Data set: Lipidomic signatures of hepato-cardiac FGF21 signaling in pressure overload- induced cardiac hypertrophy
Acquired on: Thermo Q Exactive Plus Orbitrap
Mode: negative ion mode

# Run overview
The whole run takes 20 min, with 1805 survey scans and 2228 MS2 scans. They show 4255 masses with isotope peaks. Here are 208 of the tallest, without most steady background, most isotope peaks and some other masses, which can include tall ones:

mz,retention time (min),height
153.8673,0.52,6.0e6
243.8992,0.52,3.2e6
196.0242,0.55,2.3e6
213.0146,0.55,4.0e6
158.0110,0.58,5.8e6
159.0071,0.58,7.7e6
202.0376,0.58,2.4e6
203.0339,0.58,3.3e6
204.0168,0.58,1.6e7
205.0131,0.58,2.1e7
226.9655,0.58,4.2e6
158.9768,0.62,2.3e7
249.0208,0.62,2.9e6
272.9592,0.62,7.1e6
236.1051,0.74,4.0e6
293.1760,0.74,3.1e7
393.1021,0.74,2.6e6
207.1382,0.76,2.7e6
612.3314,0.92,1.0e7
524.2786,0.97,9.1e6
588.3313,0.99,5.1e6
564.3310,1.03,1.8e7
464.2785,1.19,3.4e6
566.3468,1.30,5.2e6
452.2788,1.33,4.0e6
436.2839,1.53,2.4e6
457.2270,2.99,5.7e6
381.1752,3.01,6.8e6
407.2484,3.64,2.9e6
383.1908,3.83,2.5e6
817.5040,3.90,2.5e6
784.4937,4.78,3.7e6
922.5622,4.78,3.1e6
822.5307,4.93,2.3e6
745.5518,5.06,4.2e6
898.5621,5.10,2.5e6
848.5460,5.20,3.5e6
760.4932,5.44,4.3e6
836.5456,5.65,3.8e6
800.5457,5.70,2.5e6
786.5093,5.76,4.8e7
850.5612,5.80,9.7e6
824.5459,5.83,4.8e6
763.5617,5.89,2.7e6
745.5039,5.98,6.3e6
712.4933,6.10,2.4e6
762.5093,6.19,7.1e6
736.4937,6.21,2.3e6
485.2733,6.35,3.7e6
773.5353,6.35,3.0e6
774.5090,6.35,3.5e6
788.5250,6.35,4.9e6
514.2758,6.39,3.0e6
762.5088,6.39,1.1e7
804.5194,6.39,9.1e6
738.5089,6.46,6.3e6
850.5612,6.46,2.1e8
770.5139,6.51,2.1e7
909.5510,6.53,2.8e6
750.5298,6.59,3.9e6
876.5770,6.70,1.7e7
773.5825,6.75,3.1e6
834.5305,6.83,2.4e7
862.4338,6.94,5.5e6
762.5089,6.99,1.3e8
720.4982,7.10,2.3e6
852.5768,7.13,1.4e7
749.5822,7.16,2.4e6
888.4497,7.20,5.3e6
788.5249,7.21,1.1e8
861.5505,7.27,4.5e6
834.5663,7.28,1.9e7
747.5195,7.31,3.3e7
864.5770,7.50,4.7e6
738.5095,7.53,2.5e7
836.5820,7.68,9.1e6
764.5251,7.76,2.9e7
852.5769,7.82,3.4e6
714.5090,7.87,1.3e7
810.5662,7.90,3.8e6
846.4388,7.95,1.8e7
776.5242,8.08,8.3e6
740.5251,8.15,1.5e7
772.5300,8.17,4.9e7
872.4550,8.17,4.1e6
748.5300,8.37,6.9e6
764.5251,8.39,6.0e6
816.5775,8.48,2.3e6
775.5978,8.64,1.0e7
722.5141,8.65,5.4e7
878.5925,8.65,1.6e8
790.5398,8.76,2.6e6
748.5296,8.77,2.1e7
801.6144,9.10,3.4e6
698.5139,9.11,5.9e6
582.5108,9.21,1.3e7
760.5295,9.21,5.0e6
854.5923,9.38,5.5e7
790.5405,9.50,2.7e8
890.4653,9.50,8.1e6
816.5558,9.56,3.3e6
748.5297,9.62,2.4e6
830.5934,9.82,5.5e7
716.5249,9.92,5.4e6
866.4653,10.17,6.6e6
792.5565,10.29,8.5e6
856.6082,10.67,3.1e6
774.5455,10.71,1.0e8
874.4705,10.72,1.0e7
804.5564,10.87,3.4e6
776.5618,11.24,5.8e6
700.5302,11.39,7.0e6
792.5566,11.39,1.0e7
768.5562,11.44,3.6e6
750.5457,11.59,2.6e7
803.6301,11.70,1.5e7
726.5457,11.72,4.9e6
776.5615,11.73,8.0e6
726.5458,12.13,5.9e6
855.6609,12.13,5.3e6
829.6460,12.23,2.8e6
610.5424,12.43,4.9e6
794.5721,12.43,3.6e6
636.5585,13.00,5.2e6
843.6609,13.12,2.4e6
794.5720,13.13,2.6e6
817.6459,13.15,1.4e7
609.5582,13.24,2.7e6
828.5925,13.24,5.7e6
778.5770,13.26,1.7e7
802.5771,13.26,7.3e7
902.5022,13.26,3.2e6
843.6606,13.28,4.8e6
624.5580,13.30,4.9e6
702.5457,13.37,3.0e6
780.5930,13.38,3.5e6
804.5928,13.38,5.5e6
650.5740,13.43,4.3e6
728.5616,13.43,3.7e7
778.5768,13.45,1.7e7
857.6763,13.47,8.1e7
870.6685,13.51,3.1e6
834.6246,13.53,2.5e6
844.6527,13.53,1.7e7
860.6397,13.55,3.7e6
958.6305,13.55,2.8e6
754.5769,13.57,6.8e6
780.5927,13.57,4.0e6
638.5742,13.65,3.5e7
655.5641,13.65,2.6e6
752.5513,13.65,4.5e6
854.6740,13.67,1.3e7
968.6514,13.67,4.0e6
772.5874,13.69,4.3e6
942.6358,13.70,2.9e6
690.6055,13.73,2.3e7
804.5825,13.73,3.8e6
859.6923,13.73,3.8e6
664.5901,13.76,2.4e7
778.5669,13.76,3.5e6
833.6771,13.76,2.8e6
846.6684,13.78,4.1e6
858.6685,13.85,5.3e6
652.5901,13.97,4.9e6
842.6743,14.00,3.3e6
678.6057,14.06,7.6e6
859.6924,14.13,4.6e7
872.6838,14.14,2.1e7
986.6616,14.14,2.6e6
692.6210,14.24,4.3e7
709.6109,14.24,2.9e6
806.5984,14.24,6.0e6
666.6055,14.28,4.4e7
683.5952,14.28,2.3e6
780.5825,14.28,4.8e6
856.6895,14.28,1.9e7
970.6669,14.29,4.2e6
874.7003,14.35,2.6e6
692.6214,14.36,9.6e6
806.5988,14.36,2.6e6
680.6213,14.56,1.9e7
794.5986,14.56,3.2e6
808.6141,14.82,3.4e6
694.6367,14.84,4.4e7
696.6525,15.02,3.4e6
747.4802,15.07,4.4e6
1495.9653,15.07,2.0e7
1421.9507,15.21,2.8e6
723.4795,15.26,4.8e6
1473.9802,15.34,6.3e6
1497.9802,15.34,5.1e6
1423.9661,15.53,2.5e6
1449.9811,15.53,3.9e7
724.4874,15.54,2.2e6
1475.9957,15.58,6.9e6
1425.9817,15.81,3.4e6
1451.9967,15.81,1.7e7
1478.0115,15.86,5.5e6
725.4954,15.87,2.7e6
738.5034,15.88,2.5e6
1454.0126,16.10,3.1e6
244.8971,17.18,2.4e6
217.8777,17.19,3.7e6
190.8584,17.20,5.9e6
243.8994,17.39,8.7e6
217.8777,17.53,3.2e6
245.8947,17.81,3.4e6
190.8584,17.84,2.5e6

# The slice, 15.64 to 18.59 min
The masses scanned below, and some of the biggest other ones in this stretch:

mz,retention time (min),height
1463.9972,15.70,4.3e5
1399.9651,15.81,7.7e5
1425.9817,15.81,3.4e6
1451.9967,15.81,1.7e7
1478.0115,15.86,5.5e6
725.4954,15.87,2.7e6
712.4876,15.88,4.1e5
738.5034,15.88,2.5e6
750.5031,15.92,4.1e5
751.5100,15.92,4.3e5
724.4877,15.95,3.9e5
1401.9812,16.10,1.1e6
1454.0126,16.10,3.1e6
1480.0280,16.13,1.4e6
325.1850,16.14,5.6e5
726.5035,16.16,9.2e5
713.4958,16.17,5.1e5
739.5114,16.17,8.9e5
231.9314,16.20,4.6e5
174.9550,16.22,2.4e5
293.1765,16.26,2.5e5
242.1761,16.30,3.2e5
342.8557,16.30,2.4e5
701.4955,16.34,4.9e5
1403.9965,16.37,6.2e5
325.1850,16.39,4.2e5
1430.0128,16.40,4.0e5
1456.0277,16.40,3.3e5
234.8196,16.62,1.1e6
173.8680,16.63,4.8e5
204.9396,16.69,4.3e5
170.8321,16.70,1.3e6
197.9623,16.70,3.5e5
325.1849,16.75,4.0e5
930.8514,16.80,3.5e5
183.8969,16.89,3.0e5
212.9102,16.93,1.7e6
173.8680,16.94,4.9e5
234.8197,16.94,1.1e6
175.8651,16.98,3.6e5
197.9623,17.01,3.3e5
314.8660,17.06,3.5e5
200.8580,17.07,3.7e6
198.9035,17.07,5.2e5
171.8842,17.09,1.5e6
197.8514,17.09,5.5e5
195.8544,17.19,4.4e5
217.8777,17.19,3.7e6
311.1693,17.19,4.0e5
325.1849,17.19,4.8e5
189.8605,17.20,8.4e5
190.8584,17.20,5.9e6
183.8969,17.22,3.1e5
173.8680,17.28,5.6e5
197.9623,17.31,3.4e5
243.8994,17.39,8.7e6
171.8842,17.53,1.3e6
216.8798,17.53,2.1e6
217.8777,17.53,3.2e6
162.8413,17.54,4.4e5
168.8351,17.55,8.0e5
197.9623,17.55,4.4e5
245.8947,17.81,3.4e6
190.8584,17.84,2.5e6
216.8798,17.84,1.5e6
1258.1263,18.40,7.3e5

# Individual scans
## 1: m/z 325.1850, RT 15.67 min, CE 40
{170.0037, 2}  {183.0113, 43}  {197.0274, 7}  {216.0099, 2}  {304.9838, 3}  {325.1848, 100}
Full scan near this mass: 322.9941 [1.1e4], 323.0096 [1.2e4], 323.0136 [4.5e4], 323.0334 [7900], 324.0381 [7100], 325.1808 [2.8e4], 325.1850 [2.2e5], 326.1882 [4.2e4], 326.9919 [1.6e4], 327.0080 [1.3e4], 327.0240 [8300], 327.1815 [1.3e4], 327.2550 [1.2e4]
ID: C18H29O3S-; most likely C18H30O3S as [M-H]-. No structure assigned. Likely class: Benzene and substituted derivatives.
Peak formulas, by exact mass: m/z 325.1848 precursor | m/z 197.0274 C9H9O3S- | m/z 183.0113 C8H7O3S-
Structure candidates for C18H30O3S [M-H]-, most likely first: 4-dodecan-3-ylbenzenesulfonic acid, CCCCCCCCCC(CC)c1ccc(S(=O)(=O)O)cc1 0.18 | 4-dodecan-6-ylbenzenesulfonic acid, CCCCCCC(CCCCC)c1ccc(S(=O)(=O)O)cc1 0.07 | 3-dodecan-3-ylbenzenesulfonic acid, CCCCCCCCCC(CC)c1cccc(S(=O)(=O)O)c1 0.05 | 4-dodecan-2-ylbenzenesulfonic acid, CCCCCCCCCCC(C)c1ccc(S(=O)(=O)O)cc1 0.05 | not listed 0.65

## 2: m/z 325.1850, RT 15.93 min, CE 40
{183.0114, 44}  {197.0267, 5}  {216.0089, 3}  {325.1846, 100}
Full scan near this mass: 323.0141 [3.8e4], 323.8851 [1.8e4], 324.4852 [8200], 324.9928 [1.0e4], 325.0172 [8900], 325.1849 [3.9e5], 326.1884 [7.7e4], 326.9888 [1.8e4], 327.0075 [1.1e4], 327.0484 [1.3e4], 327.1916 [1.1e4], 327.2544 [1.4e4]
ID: C18H29O3S-; most likely C18H30O3S as [M-H]-. No structure assigned.
Peak formulas, by exact mass: m/z 325.1846 precursor | m/z 197.0267 C9H9O3S- | m/z 183.0114 C8H7O3S-
Structure candidates for C18H30O3S [M-H]-, most likely first: 4-dodecan-3-ylbenzenesulfonic acid, CCCCCCCCCC(CC)c1ccc(S(=O)(=O)O)cc1 0.18 | 4-dodecan-6-ylbenzenesulfonic acid, CCCCCCC(CCCCC)c1ccc(S(=O)(=O)O)cc1 0.07 | 3-dodecan-3-ylbenzenesulfonic acid, CCCCCCCCCC(CC)c1cccc(S(=O)(=O)O)c1 0.05 | 4-dodecan-2-ylbenzenesulfonic acid, CCCCCCCCCCC(C)c1ccc(S(=O)(=O)O)cc1 0.05 | not listed 0.65

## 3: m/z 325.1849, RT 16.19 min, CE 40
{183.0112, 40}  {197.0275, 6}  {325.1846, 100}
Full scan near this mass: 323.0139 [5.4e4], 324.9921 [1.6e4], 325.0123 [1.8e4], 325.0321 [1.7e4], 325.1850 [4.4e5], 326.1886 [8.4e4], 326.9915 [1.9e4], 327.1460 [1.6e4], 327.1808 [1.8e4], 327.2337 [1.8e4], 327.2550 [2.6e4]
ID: C18H29O3S-; most likely C18H30O3S as [M-H]-. No structure assigned. Likely class: Benzene and substituted derivatives.
Peak formulas, by exact mass: m/z 325.1846 precursor | m/z 197.0275 C9H9O3S- | m/z 183.0112 C8H7O3S-
Structure candidates for C18H30O3S [M-H]-, most likely first: 4-dodecan-3-ylbenzenesulfonic acid, CCCCCCCCCC(CC)c1ccc(S(=O)(=O)O)cc1 0.18 | 4-dodecan-6-ylbenzenesulfonic acid, CCCCCCC(CCCCC)c1ccc(S(=O)(=O)O)cc1 0.07 | 3-dodecan-3-ylbenzenesulfonic acid, CCCCCCCCCC(CC)c1cccc(S(=O)(=O)O)c1 0.05 | 4-dodecan-2-ylbenzenesulfonic acid, CCCCCCCCCCC(C)c1ccc(S(=O)(=O)O)cc1 0.05 | not listed 0.65

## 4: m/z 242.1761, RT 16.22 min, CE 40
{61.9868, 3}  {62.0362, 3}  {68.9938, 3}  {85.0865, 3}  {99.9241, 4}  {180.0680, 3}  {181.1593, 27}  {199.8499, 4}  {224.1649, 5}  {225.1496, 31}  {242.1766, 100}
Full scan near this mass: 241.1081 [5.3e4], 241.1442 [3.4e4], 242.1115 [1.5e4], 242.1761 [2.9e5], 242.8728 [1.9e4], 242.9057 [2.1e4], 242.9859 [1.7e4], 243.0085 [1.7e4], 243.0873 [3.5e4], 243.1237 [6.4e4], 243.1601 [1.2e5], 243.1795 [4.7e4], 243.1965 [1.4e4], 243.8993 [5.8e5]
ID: Composition C13H24NO3-; not identified further. Likely class: Fatty Acyls.
Peak formulas, by exact mass: m/z 242.1766 precursor | m/z 225.1496 C13H21O3- loss of NH3 | m/z 224.1649 C13H22NO2- loss of H2O | m/z 181.1593 C12H21O- loss of CH3NO2

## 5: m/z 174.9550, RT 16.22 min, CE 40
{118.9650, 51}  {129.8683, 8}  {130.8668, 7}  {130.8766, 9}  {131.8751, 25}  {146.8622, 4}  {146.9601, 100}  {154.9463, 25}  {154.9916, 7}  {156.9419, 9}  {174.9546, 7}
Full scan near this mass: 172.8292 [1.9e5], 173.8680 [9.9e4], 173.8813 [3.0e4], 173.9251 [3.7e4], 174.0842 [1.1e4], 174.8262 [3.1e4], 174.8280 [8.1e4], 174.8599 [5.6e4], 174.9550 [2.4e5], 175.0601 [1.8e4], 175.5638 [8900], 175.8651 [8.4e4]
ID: Likely inorganic or metal-containing ion.

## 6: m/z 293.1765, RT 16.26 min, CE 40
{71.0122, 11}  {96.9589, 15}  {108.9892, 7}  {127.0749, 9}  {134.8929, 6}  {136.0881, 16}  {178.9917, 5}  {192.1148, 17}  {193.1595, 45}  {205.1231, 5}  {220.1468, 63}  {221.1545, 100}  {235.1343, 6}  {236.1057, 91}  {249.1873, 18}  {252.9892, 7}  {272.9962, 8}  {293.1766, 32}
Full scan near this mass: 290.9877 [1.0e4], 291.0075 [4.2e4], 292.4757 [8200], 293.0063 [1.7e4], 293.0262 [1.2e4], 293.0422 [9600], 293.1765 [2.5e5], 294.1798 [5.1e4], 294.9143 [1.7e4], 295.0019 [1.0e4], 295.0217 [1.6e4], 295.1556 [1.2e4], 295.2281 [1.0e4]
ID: The ion is best explained as C17H25O4-.
Peak formulas, by exact mass: m/z 293.1766 precursor | m/z 236.1057 C13H16O4-• | m/z 235.1343 C14H19O3- loss of C3H6O | m/z 221.1545 C14H21O2- loss of C3H4O2 | m/z 220.1468 C14H20O2-• | m/z 205.1231 C13H17O2- loss of C4H8O2 | m/z 193.1595 C13H21O- | m/z 192.1148 C12H16O2-•

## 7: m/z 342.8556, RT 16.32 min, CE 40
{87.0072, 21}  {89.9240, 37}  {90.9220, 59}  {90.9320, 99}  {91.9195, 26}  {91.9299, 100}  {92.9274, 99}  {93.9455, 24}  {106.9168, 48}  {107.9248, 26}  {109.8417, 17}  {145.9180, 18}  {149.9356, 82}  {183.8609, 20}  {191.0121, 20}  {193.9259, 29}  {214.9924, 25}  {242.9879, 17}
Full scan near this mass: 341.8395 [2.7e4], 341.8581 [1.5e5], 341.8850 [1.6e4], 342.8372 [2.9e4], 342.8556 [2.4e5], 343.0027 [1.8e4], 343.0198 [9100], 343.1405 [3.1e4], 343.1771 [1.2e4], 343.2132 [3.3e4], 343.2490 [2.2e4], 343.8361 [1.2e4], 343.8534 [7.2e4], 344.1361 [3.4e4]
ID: Likely inorganic or metal-containing ion.

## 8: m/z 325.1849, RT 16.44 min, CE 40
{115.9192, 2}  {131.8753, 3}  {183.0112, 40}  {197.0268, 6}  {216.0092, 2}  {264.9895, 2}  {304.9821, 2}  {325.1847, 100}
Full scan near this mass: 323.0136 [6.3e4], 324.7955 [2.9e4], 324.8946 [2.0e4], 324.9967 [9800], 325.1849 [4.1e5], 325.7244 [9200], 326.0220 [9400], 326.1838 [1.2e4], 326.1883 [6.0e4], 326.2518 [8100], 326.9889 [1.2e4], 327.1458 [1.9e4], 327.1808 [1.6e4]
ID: C18H29O3S-; most likely C18H30O3S as [M-H]-. No structure assigned. Likely class: Benzene and substituted derivatives.
Peak formulas, by exact mass: m/z 325.1847 precursor | m/z 197.0268 C9H9O3S- | m/z 183.0112 C8H7O3S-
Structure candidates for C18H30O3S [M-H]-, most likely first: 4-dodecan-3-ylbenzenesulfonic acid, CCCCCCCCCC(CC)c1ccc(S(=O)(=O)O)cc1 0.18 | 4-dodecan-6-ylbenzenesulfonic acid, CCCCCCC(CCCCC)c1ccc(S(=O)(=O)O)cc1 0.07 | 3-dodecan-3-ylbenzenesulfonic acid, CCCCCCCCCC(CC)c1cccc(S(=O)(=O)O)c1 0.05 | 4-dodecan-2-ylbenzenesulfonic acid, CCCCCCCCCCC(C)c1ccc(S(=O)(=O)O)cc1 0.05 | not listed 0.65

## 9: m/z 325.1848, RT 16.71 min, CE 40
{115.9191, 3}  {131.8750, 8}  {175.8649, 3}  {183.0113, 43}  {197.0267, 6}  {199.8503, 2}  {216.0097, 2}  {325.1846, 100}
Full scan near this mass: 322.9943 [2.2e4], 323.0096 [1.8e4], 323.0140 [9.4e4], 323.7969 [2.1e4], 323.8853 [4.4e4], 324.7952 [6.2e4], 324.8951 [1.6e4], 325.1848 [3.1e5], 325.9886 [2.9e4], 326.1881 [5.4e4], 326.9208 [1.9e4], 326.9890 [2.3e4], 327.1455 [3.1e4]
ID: C18H29O3S-; most likely C18H30O3S as [M-H]-. No structure assigned. Likely class: Benzene and substituted derivatives.
Peak formulas, by exact mass: m/z 325.1846 precursor | m/z 197.0267 C9H9O3S- | m/z 183.0113 C8H7O3S-
Structure candidates for C18H30O3S [M-H]-, most likely first: 4-dodecan-3-ylbenzenesulfonic acid, CCCCCCCCCC(CC)c1ccc(S(=O)(=O)O)cc1 0.18 | 4-dodecan-6-ylbenzenesulfonic acid, CCCCCCC(CCCCC)c1ccc(S(=O)(=O)O)cc1 0.07 | 3-dodecan-3-ylbenzenesulfonic acid, CCCCCCCCCC(CC)c1cccc(S(=O)(=O)O)c1 0.05 | 4-dodecan-2-ylbenzenesulfonic acid, CCCCCCCCCCC(C)c1ccc(S(=O)(=O)O)cc1 0.05 | not listed 0.65

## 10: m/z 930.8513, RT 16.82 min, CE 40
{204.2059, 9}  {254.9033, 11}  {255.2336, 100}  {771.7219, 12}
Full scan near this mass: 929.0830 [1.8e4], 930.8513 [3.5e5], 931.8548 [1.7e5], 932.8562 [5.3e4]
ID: Best ion formula, uncertain: C59H112NO6-.
Peak formulas, by exact mass: m/z 771.7219 C51H95O4- | m/z 255.2336 C16H31O2-

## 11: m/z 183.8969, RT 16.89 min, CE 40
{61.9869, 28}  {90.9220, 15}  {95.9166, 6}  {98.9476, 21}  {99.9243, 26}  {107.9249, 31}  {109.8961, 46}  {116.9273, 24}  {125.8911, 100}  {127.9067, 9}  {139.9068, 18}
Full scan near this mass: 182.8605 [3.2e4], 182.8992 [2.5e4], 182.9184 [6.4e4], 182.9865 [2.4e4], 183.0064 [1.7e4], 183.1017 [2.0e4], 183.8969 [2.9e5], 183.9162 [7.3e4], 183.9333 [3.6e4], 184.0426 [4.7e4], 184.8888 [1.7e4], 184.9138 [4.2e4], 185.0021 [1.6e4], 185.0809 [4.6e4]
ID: Likely inorganic or metal-containing ion.

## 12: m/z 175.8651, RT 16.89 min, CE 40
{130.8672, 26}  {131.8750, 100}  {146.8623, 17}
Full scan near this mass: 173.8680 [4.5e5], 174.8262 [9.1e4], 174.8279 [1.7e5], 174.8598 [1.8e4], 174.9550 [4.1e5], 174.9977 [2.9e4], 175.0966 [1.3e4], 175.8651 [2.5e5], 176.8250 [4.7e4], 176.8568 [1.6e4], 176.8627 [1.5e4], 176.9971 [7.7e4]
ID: Likely inorganic or metal-containing ion.

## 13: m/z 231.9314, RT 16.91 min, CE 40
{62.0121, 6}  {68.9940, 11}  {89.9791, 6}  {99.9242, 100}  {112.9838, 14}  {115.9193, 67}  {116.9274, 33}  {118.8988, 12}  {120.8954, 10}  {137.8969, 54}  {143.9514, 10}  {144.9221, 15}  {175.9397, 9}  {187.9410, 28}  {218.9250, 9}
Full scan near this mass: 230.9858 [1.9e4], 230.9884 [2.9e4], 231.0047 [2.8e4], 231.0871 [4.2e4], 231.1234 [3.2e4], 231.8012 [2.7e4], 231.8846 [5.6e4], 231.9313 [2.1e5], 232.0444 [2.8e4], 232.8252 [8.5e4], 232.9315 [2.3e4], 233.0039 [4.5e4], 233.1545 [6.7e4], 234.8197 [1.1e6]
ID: Likely inorganic or metal-containing ion.

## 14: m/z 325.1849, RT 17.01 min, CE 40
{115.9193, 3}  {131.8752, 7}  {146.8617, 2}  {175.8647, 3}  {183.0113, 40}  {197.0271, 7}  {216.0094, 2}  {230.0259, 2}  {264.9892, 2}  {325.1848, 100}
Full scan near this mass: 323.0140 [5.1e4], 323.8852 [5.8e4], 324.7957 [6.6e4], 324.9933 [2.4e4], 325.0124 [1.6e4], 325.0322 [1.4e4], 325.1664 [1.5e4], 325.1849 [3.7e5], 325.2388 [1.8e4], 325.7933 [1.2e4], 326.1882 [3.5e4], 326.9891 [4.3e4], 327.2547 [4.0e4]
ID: C18H29O3S-; most likely C18H30O3S as [M-H]-. No structure assigned. Likely class: Benzene and substituted derivatives.
Peak formulas, by exact mass: m/z 325.1848 precursor | m/z 197.0271 C9H9O3S- | m/z 183.0113 C8H7O3S-
Structure candidates for C18H30O3S [M-H]-, most likely first: 4-dodecan-3-ylbenzenesulfonic acid, CCCCCCCCCC(CC)c1ccc(S(=O)(=O)O)cc1 0.18 | 4-dodecan-6-ylbenzenesulfonic acid, CCCCCCC(CCCCC)c1ccc(S(=O)(=O)O)cc1 0.07 | 3-dodecan-3-ylbenzenesulfonic acid, CCCCCCCCCC(CC)c1cccc(S(=O)(=O)O)c1 0.05 | 4-dodecan-2-ylbenzenesulfonic acid, CCCCCCCCCCC(C)c1ccc(S(=O)(=O)O)cc1 0.05 | not listed 0.65

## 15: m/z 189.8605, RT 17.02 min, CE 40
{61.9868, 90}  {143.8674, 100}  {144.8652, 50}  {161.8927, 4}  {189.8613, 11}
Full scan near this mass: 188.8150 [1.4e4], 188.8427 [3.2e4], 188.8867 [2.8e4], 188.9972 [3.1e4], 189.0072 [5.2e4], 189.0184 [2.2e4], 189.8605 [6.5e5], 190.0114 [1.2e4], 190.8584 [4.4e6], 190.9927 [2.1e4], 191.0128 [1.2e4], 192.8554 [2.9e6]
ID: Likely inorganic or metal-containing ion.

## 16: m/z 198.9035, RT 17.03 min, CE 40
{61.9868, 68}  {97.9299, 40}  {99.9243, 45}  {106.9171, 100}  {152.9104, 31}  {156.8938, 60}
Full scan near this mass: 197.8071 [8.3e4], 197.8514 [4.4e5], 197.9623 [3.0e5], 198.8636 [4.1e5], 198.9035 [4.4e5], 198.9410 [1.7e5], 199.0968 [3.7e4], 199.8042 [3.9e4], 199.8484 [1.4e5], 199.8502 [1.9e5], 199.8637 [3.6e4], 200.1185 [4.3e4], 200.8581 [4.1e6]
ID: Likely inorganic or metal-containing ion. The spectrum may be mixed.

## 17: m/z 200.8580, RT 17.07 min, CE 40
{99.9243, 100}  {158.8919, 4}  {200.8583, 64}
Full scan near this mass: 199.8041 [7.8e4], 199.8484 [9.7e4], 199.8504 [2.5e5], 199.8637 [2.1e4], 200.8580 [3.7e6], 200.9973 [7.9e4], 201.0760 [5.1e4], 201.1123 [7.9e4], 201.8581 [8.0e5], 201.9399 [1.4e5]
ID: Likely inorganic or metal-containing ion.

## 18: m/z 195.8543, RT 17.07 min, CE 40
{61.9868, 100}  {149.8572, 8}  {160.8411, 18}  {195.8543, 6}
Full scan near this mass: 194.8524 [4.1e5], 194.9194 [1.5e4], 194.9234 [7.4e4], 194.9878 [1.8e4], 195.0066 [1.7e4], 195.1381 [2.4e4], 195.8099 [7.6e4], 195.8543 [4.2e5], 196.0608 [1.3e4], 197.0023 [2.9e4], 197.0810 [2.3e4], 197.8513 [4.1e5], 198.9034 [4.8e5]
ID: Likely inorganic or metal-containing ion. This scan alone may not settle the call.

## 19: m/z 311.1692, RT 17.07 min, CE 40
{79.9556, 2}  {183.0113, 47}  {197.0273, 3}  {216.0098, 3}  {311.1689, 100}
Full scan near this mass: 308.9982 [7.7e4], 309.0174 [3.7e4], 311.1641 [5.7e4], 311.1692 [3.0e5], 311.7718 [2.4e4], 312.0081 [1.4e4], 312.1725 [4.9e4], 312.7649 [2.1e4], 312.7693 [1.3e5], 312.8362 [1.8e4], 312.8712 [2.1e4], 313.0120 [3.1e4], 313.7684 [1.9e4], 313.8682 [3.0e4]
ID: Best ion formula, uncertain: C17H27O3S-. This spectrum alone may not be enough to confirm it.
Peak formulas, by exact mass: m/z 311.1689 precursor | m/z 197.0273 C9H9O3S- | m/z 183.0113 C8H7O3S-
Structure candidates for C17H28O3S [M-H]-, most likely first: 4-undecan-3-ylbenzenesulfonic acid, CCCCCCCCC(CC)c1ccc(S(=O)(=O)O)cc1 0.09 | 4-undecan-6-ylbenzenesulfonic acid, CCCCCC(CCCCC)c1ccc(S(=O)(=O)O)cc1 0.08 | C11-LAS, CCCCCCC(CCCC)c1ccc(S(=O)(=O)O)cc1 0.05 | 4-undecan-2-ylbenzenesulfonic acid, CCCCCCCCCC(C)c1ccc(S(=O)(=O)O)cc1 0.05 | not listed 0.73

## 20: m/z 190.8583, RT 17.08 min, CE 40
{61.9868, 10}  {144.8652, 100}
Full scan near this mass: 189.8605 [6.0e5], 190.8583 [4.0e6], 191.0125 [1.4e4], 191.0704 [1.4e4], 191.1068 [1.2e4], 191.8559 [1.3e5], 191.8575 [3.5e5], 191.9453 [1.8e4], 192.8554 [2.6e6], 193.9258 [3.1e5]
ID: Likely inorganic or metal-containing ion. This scan alone may not settle the call.

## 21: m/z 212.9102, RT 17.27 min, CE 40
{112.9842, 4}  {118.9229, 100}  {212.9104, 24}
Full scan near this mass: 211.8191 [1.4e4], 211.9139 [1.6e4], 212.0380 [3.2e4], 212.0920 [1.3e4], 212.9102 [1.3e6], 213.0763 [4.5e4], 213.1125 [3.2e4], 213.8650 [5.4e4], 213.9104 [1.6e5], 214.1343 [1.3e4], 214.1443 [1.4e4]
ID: Likely inorganic or metal-containing ion.

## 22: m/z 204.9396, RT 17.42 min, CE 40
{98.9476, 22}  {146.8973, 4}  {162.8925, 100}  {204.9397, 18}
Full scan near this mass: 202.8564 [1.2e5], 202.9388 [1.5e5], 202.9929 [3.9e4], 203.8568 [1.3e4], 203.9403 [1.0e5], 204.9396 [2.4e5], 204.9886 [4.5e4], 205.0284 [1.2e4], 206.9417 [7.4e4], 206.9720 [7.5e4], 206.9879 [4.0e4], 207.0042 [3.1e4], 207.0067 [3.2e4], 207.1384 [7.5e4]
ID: Likely inorganic or metal-containing ion.

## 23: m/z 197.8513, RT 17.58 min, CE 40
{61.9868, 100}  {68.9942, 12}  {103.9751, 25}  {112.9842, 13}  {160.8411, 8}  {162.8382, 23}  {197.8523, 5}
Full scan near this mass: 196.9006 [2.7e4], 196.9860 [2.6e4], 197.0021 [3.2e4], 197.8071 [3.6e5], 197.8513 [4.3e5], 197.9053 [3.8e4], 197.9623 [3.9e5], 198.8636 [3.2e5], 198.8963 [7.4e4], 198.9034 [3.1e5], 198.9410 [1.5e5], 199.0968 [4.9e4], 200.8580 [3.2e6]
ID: Likely inorganic or metal-containing ion. The spectrum may be mixed.

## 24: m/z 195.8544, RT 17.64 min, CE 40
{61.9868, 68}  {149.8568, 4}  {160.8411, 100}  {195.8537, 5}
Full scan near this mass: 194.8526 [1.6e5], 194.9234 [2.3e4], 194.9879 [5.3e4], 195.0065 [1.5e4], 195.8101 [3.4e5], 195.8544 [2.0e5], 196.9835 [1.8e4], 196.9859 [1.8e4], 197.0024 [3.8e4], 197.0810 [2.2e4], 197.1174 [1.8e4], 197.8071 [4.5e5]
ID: Likely inorganic or metal-containing ion. The spectrum may be mixed.

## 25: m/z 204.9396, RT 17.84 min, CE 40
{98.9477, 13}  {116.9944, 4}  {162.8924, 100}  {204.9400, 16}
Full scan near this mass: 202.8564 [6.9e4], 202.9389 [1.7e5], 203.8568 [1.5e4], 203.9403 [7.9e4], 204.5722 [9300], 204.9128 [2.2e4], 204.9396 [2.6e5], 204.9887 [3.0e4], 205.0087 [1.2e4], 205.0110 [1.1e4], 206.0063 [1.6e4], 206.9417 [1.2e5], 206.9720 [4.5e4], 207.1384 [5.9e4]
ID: Likely inorganic or metal-containing ion.

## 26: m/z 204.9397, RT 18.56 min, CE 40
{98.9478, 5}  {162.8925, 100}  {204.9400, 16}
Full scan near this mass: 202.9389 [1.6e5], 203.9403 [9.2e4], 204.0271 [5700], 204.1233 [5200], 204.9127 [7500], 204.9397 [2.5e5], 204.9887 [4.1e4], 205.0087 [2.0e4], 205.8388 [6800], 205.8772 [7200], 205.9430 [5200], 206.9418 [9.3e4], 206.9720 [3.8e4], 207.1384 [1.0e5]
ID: Likely inorganic or metal-containing ion.

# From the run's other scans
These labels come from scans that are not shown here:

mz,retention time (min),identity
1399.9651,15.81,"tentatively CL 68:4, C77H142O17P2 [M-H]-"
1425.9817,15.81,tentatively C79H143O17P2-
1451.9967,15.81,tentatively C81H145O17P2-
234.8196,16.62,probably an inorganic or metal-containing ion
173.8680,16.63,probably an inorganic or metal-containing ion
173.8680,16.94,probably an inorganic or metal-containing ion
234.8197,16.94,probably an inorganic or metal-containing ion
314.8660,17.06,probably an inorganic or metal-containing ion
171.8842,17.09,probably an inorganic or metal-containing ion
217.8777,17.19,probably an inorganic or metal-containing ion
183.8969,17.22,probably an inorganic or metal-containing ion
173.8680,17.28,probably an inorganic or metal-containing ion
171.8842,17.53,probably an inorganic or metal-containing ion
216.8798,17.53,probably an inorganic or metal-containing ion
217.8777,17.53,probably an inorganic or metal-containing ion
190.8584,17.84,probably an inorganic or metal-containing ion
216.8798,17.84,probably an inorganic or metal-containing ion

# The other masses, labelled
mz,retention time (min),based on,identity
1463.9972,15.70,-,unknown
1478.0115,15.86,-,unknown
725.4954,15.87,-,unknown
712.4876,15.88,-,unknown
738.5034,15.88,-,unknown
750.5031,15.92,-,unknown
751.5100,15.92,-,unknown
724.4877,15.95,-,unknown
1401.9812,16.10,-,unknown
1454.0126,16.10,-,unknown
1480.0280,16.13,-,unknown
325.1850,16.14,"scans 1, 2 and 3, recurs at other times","probably C18H30O3S [M-H]- (perhaps background, or a peak's tail)"
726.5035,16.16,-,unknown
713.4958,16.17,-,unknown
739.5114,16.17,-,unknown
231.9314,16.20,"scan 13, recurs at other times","probably an inorganic or metal-containing ion (perhaps background, or a peak's tail)"
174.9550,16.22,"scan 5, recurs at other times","probably an inorganic or metal-containing ion (perhaps background, or a peak's tail)"
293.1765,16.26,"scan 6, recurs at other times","C17H25O4- (perhaps background, or a peak's tail)"
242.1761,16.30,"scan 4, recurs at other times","C13H24NO3- (perhaps background, or a peak's tail)"
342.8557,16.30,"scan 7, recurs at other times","probably an inorganic or metal-containing ion (perhaps background, or a peak's tail)"
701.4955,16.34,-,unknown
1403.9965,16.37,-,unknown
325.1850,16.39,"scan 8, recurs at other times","probably C18H30O3S [M-H]- (perhaps background, or a peak's tail)"
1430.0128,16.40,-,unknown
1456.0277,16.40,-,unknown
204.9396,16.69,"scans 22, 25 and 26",probably an inorganic or metal-containing ion
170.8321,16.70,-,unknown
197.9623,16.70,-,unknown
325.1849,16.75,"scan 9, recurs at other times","probably C18H30O3S [M-H]- (perhaps background, or a peak's tail)"
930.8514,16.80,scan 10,tentatively C59H112NO6-
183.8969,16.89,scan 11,probably an inorganic or metal-containing ion
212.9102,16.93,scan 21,probably an inorganic or metal-containing ion
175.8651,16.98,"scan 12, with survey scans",probably an isotope peak of 173.8680
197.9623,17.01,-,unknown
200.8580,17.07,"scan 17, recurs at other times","probably an inorganic or metal-containing ion (perhaps background, or a peak's tail)"
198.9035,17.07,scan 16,probably an inorganic or metal-containing ion
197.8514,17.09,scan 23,probably an inorganic or metal-containing ion
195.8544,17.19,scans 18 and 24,probably an inorganic or metal-containing ion
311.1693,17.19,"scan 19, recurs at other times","tentatively C17H27O3S- (perhaps background, or a peak's tail)"
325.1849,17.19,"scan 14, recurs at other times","probably C18H30O3S [M-H]- (perhaps background, or a peak's tail)"
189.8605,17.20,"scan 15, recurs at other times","probably an inorganic or metal-containing ion (perhaps background, or a peak's tail)"
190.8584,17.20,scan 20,probably an inorganic or metal-containing ion
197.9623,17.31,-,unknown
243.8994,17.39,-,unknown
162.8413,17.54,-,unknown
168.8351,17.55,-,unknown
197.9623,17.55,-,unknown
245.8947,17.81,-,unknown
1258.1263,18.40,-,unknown